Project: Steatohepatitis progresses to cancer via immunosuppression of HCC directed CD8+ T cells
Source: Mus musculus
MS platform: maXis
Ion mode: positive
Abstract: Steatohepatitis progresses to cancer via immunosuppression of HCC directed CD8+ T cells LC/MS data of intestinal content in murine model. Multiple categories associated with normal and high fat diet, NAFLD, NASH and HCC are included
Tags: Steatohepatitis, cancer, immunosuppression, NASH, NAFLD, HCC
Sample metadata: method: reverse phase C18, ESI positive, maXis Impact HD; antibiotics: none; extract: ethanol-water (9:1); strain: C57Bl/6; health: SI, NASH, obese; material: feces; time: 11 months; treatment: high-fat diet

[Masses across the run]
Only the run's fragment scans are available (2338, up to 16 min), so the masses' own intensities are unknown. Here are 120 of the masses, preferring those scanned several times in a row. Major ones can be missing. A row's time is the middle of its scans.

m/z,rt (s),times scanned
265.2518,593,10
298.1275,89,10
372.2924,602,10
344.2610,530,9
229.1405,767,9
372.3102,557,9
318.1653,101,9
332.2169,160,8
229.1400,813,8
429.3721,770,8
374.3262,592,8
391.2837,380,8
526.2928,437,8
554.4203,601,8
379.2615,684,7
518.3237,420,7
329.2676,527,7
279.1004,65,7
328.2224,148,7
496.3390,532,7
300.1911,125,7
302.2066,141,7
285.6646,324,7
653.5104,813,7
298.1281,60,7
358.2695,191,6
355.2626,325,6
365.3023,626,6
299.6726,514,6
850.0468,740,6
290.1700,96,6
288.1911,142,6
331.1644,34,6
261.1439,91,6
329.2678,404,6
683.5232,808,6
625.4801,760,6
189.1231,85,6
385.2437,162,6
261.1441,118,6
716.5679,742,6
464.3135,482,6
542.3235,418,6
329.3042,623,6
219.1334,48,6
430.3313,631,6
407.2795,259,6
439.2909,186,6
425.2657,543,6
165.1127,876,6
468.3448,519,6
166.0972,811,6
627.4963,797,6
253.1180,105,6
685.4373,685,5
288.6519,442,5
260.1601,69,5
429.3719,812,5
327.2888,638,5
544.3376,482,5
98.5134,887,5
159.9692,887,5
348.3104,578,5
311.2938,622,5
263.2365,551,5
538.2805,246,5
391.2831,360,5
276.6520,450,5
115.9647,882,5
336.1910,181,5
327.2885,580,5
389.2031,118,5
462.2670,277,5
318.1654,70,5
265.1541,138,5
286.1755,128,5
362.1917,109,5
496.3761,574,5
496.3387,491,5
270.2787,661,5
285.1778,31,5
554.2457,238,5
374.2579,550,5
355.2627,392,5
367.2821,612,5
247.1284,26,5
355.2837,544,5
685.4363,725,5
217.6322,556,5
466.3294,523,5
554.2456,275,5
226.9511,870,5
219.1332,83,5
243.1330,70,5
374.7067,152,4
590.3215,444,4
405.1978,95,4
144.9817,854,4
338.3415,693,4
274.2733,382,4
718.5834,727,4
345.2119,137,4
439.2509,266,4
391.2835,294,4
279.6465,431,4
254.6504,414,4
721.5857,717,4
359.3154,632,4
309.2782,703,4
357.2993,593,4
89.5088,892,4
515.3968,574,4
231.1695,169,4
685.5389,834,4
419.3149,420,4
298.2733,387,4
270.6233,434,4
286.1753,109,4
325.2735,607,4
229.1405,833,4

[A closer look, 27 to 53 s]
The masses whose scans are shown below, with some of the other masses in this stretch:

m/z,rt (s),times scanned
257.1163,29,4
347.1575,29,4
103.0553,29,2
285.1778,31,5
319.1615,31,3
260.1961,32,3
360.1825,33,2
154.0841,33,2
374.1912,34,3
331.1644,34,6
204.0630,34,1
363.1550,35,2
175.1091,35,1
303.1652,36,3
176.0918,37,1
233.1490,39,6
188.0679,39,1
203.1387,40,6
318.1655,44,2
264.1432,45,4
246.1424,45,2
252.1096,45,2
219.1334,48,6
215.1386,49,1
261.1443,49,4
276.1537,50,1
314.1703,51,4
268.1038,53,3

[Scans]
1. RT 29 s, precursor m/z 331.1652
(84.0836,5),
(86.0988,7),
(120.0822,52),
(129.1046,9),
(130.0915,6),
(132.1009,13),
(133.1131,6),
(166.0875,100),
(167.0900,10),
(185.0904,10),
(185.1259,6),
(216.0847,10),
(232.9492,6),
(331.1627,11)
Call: The ion is C18H23N2O4+.

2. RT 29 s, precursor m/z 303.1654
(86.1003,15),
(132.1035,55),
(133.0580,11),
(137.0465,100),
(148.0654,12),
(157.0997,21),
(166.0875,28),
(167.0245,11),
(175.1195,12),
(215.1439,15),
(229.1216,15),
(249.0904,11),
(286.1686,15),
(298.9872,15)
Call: No formula scored well. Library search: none.

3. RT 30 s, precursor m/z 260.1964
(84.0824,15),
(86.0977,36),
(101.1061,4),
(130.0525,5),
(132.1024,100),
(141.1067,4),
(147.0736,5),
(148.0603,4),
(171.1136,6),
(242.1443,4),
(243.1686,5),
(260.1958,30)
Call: Tentatively H-Lys-Leu-OH, CC(C)CC(NC(=O)C(N)CCCCN)C(=O)O or a related isomer (C12H25N3O3, [M+H]+). (p = 0.54). Likely class: Carboxylic acids and derivatives. This scan alone may not settle the call.
Peaks: 132.1024 = C6H14NO2+; 171.1136 = C8H15N2O2+; 260.1958 = C12H26N3O3+ (precursor)

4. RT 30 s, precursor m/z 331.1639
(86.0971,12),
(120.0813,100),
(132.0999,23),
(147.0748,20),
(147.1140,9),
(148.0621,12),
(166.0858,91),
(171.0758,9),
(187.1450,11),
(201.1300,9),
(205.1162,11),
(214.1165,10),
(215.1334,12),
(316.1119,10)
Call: Tentative composition C18H23N2O4+. This scan alone may not settle the call. (p = 0.88).
Peaks: 86.0971 = C5H12N+; 120.0813 = C8H10N+; 166.0858 = C9H12NO2+; 171.0758 = C7H11N2O3+

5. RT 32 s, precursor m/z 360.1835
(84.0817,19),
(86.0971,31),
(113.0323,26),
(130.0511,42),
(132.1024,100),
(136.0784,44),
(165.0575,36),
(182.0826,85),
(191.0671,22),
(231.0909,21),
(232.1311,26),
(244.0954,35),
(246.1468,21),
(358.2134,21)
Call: Small ions: 132.1024 C6H14NO2+, 86.0971 C5H12N+. Possible markers: 86.0971 (leucine or isoleucine immonium). No formula scored well. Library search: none.

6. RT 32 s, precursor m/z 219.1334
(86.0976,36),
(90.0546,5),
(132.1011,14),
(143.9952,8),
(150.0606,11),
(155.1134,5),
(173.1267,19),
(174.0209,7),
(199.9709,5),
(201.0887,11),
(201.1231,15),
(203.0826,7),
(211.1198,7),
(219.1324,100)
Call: Neutral losses: H2O to 201.1231. Small ions: 90.0546 C3H8NO2+. No formula scored well. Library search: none.

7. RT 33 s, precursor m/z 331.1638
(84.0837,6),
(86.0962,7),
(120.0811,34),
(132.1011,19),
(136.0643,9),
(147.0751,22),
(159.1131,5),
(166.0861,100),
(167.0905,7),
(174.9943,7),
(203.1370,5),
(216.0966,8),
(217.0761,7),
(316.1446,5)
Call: The ion is C18H23N2O4+. This scan alone may not settle the call. (p = 0.91).
Peaks: 86.0962 = C5H12N+; 120.0811 = C8H10N+; 132.1011 = C6H14NO2+; 159.1131 = C7H15N2O2+; 166.0861 = C9H12NO2+; 217.0761 = C15H9N2+

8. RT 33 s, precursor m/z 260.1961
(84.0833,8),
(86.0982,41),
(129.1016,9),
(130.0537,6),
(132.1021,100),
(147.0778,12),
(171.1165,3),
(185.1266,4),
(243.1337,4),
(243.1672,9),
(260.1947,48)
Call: Tentatively H-Lys-Leu-OH, CC(C)CC(NC(=O)C(N)CCCCN)C(=O)O or a related isomer (C12H25N3O3, [M+H]+). This scan alone may not settle the call. (p = 0.54).
Peaks: 129.1016 = C6H13N2O+; 132.1021 = C6H14NO2+; 260.1947 = C12H26N3O3+ (precursor)

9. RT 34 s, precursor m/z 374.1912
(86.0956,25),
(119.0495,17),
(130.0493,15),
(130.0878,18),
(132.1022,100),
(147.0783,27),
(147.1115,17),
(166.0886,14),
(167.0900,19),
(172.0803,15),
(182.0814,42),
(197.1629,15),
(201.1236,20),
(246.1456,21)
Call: Tentative composition C16H28N3O7+. (p = 0.55).
Peaks: 86.0956 = C5H12N+; 119.0495 = C8H7O+; 130.0493 = C5H8NO3+; 132.1022 = C6H14NO2+; 147.0783 = C8H9N3+•; 182.0814 = C9H12NO3+; 201.1236 = C9H17N2O3+; 246.1456 = C10H20N3O4+

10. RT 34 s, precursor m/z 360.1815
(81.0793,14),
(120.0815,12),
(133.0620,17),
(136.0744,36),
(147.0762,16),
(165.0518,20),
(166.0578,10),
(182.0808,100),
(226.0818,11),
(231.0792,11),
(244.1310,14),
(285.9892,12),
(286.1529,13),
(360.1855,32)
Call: Small ions: 147.0762 C5H11N2O3+, 120.0815 C8H10N+. No formula scored well. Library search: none.

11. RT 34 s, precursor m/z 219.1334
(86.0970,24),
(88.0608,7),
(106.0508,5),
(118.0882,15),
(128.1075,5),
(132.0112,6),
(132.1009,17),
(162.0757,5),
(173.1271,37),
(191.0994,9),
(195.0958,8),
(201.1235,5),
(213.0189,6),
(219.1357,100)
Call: Neutral losses: H2O to 201.1235. Small ions: 128.1075 C7H14NO+, 86.0970 C5H12N+. Possible markers: 86.0970 (leucine or isoleucine immonium). No formula scored well. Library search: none.

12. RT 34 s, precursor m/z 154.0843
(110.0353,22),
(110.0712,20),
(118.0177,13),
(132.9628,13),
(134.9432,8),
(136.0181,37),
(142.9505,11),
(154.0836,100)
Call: Tentative composition C6H13NNaO2+. This scan alone may not settle the call.

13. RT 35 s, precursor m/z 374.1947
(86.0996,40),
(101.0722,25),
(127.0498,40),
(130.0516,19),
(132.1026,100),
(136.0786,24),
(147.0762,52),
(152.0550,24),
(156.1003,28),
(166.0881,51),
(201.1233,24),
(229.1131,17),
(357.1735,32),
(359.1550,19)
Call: Tentative composition C21H28NO5+. This scan alone may not settle the call. Much of the strong signal is not assigned to this ion.

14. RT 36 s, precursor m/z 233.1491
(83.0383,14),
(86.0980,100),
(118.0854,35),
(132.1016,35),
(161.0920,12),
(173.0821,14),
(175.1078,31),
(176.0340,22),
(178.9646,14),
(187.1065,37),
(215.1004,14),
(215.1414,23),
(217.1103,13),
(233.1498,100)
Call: Tentative composition C10H21N2O4+.

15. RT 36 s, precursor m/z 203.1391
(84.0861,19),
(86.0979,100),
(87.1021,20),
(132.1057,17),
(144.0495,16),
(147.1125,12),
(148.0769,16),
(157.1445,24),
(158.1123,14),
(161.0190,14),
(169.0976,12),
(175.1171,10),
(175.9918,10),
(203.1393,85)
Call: Tentative composition C9H19N2O3+.

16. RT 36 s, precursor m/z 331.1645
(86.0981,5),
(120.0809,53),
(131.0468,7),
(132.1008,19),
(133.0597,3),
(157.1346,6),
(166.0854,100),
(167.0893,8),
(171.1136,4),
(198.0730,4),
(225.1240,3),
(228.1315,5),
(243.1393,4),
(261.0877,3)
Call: The ion is C18H23N2O4+. This scan alone may not settle the call. (p = 0.94).
Peaks: 120.0809 = C8H10N+; 157.1346 = C8H17N2O+; 166.0854 = C9H12NO2+; 171.1136 = C8H15N2O2+

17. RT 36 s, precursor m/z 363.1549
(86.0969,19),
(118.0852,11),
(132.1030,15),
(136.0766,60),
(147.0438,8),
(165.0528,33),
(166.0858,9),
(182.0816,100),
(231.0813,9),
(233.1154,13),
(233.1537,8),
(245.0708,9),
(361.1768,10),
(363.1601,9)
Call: Tentative composition C18H23N2O6+. This scan alone may not settle the call. (p = 0.86).
Peaks: 86.0969 = C5H12N+; 132.1030 = C6H14NO2+; 136.0766 = C8H10NO+; 147.0438 = C9H7O2+; 166.0858 = C9H12NO2+; 182.0816 = C9H12NO3+; 231.0813 = C17H11O+; 233.1537 = C15H21O2+; 245.0708 = C16H9N2O+

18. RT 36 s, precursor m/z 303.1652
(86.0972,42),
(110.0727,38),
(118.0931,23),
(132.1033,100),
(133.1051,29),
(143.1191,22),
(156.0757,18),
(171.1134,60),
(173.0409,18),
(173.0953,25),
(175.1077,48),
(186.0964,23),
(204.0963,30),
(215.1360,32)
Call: Small ions: 171.1134 C8H15N2O2+. No formula scored well. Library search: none.

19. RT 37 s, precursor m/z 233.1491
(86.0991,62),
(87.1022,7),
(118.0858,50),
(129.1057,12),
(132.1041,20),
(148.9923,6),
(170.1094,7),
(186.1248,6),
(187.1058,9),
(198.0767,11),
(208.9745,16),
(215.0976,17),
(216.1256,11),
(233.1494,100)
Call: Ion C10H21N2O4+, likely [M+H]+ of C10H20N2O4; structure open.

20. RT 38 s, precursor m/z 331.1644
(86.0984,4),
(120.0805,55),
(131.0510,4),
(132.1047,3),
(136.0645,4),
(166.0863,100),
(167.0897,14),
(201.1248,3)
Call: The ion is C18H23N2O4+. This scan alone may not settle the call. (p = 0.94).
Peaks: 120.0805 = C8H10N+; 166.0863 = C9H12NO2+

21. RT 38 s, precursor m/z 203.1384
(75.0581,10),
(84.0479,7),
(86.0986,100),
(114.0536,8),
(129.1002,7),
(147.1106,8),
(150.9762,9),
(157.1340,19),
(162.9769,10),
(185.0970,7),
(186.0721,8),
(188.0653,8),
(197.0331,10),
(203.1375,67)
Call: Neutral losses: CH2O2 to 157.1340. Small ions: 157.1340 C8H17N2O+. No formula scored well. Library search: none.

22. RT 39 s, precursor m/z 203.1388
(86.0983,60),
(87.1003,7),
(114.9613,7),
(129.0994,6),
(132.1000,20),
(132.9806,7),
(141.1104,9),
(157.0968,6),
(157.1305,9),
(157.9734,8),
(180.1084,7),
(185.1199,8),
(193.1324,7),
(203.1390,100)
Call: Ion C9H19N2O3+, likely [M+H]+ of C9H18N2O3; structure open.

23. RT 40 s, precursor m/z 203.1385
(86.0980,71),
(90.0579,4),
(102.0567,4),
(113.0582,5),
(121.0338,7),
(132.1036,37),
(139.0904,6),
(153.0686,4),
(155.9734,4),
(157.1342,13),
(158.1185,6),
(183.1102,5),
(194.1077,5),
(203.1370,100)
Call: Neutral losses: CH2O2 to 157.1342. Small ions: 157.1342 C8H17N2O+. No formula scored well. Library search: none.

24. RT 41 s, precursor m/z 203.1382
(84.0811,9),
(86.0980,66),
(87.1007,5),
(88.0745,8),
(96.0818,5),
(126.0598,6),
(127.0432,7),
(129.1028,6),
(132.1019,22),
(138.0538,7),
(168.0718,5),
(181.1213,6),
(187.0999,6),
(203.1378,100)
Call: The ion is C9H19N2O3+.

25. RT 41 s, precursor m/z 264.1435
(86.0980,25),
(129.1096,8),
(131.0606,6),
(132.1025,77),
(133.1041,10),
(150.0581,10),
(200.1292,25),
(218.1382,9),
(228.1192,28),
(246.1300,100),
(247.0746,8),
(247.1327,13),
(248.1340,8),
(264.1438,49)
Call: The ion is C11H22NO6+. This scan alone may not settle the call.

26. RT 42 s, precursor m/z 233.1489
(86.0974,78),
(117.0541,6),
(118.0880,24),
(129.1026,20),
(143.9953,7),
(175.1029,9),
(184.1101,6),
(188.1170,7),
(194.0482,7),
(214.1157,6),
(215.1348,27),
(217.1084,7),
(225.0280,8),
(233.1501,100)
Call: Tentative composition C10H21N2O4+. (p = 0.53).
Peaks: 86.0974 = C5H12N+; 117.0541 = C5H9O3+; 129.1026 = C6H13N2O+; 233.1501 = C10H21N2O4+ (precursor)

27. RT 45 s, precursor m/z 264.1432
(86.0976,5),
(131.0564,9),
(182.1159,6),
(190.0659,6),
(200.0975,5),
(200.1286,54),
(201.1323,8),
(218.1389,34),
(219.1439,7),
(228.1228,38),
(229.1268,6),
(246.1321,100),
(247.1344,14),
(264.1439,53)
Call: Ion C11H22NO6+, likely [M+H]+ of C11H21NO6; structure open. This scan alone may not settle the call. (p = 0.73).
Peaks: 200.1286 = C10H18NO3+; 218.1389 = C10H20NO4+; 228.1228 = C11H18NO4+; 264.1439 = C11H22NO6+ (precursor)

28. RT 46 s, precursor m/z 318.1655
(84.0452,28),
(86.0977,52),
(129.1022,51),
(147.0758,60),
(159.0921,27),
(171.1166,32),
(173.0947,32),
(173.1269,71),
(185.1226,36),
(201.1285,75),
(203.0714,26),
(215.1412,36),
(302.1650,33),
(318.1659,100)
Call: Small ions: 159.0921 C10H11N2+, 129.1022 C6H13N2O+, 84.0452 C4H6NO+. Possible markers: 159.0921 (tryptophan immonium), 84.0452 (glutamate or glutamine fragment). No formula scored well. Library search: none.

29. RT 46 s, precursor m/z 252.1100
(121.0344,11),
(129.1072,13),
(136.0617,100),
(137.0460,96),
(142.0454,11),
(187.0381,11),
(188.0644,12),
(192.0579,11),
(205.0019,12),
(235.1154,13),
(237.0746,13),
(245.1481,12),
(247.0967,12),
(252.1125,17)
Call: Ion C10H14N5O3+, likely [M+H]+ of C10H13N5O3; structure open. This scan alone may not settle the call. (p = 0.82).
Ranked candidates for C10H13N5O3 [M+H]+: 0.06 Oxetanocin A, Nc1ncnc2c1ncn2C1OC(CO)C1CO; 0.04 cordycepin, Nc1ncnc2c1ncn2C1OC(CO)CC1O; 0.90 not listed
Peaks: 136.0617 = C5H6N5+; 137.0460 = C5H5N4O+; 187.0381 = C9H5N3O2+•

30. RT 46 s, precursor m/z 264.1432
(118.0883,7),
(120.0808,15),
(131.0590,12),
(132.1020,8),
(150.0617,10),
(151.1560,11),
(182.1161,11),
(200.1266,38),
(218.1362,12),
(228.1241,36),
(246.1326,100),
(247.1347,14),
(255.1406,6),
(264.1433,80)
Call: Tentative composition C11H22NO6+. This scan alone may not settle the call.

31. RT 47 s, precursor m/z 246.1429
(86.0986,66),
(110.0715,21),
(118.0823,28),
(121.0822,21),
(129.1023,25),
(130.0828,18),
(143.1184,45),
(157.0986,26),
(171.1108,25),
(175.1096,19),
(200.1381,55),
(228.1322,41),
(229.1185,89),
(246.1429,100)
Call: Neutral losses: H2O to 228.1322, CH2O2 to 200.1381, C2H5NO2 to 171.1108. No formula scored well. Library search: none.

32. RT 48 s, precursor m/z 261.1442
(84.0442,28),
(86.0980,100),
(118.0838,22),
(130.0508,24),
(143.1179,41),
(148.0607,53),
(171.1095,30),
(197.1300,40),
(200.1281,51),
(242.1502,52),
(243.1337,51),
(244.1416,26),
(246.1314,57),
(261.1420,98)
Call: Neutral losses: H2O to 243.1337. Small ions: 148.0607 C5H10NO4+, 143.1179 C7H15N2O+, 84.0442 C4H6NO+. Possible markers: 84.0442 (glutamate or glutamine fragment). No formula scored well. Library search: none.

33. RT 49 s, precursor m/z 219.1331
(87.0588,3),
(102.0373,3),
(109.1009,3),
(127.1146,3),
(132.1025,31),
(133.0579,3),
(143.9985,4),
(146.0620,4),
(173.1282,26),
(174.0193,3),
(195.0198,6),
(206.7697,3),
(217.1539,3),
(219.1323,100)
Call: Neutral losses: CH2O2 to 173.1282. Small ions: 132.1025 C6H14NO2+. Candidate ion formulas, none certain: C9H19N2O4+, score 0.48. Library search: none.

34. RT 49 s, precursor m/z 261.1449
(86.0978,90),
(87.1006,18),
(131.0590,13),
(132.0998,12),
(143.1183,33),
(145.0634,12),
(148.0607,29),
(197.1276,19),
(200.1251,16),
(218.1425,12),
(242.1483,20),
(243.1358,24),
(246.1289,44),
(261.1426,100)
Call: Neutral losses: H2O to 243.1358. Small ions: 148.0607 C5H10NO4+, 143.1183 C7H15N2O+. No formula scored well. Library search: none.

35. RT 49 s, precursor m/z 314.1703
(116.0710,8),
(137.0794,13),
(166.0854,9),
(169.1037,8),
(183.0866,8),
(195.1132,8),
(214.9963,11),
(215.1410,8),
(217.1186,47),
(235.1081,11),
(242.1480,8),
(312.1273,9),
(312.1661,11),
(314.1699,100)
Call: The ion is C14H24N3O5+. This scan alone may not settle the call.

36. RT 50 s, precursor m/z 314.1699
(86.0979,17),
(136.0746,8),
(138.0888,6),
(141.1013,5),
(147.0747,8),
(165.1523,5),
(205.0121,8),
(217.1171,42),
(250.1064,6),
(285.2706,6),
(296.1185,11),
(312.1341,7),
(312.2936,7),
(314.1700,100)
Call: Tentative composition C14H24N3O5+. This scan alone may not settle the call.

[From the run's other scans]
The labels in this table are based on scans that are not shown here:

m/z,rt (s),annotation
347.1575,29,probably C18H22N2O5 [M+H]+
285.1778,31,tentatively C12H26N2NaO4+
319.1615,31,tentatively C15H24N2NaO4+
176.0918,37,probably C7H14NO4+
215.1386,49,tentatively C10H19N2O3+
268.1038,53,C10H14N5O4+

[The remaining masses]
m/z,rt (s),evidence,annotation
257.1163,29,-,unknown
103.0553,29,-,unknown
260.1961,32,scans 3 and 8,"tentatively H-Lys-Leu-OH or an isomer, C12H25N3O3 [M+H]+"
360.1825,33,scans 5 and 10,unknown
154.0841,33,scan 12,tentatively C6H13NNaO2+
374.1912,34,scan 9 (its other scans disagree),tentatively C16H28N3O7+
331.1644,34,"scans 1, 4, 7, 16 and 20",probably C18H23N2O4+
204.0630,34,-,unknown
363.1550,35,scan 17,tentatively C18H23N2O6+
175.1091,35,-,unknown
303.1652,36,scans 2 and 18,unknown
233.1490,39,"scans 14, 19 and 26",probably C10H20N2O4 [M+H]+
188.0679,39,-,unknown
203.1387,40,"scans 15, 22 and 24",probably C9H18N2O3 [M+H]+
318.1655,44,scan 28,unknown
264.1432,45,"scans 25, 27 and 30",probably C11H21NO6 [M+H]+
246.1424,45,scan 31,unknown
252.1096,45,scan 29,probably C10H13N5O3 [M+H]+
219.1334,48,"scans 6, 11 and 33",unknown
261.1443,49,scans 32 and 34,unknown
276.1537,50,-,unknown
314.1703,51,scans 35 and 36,probably C14H24N3O5+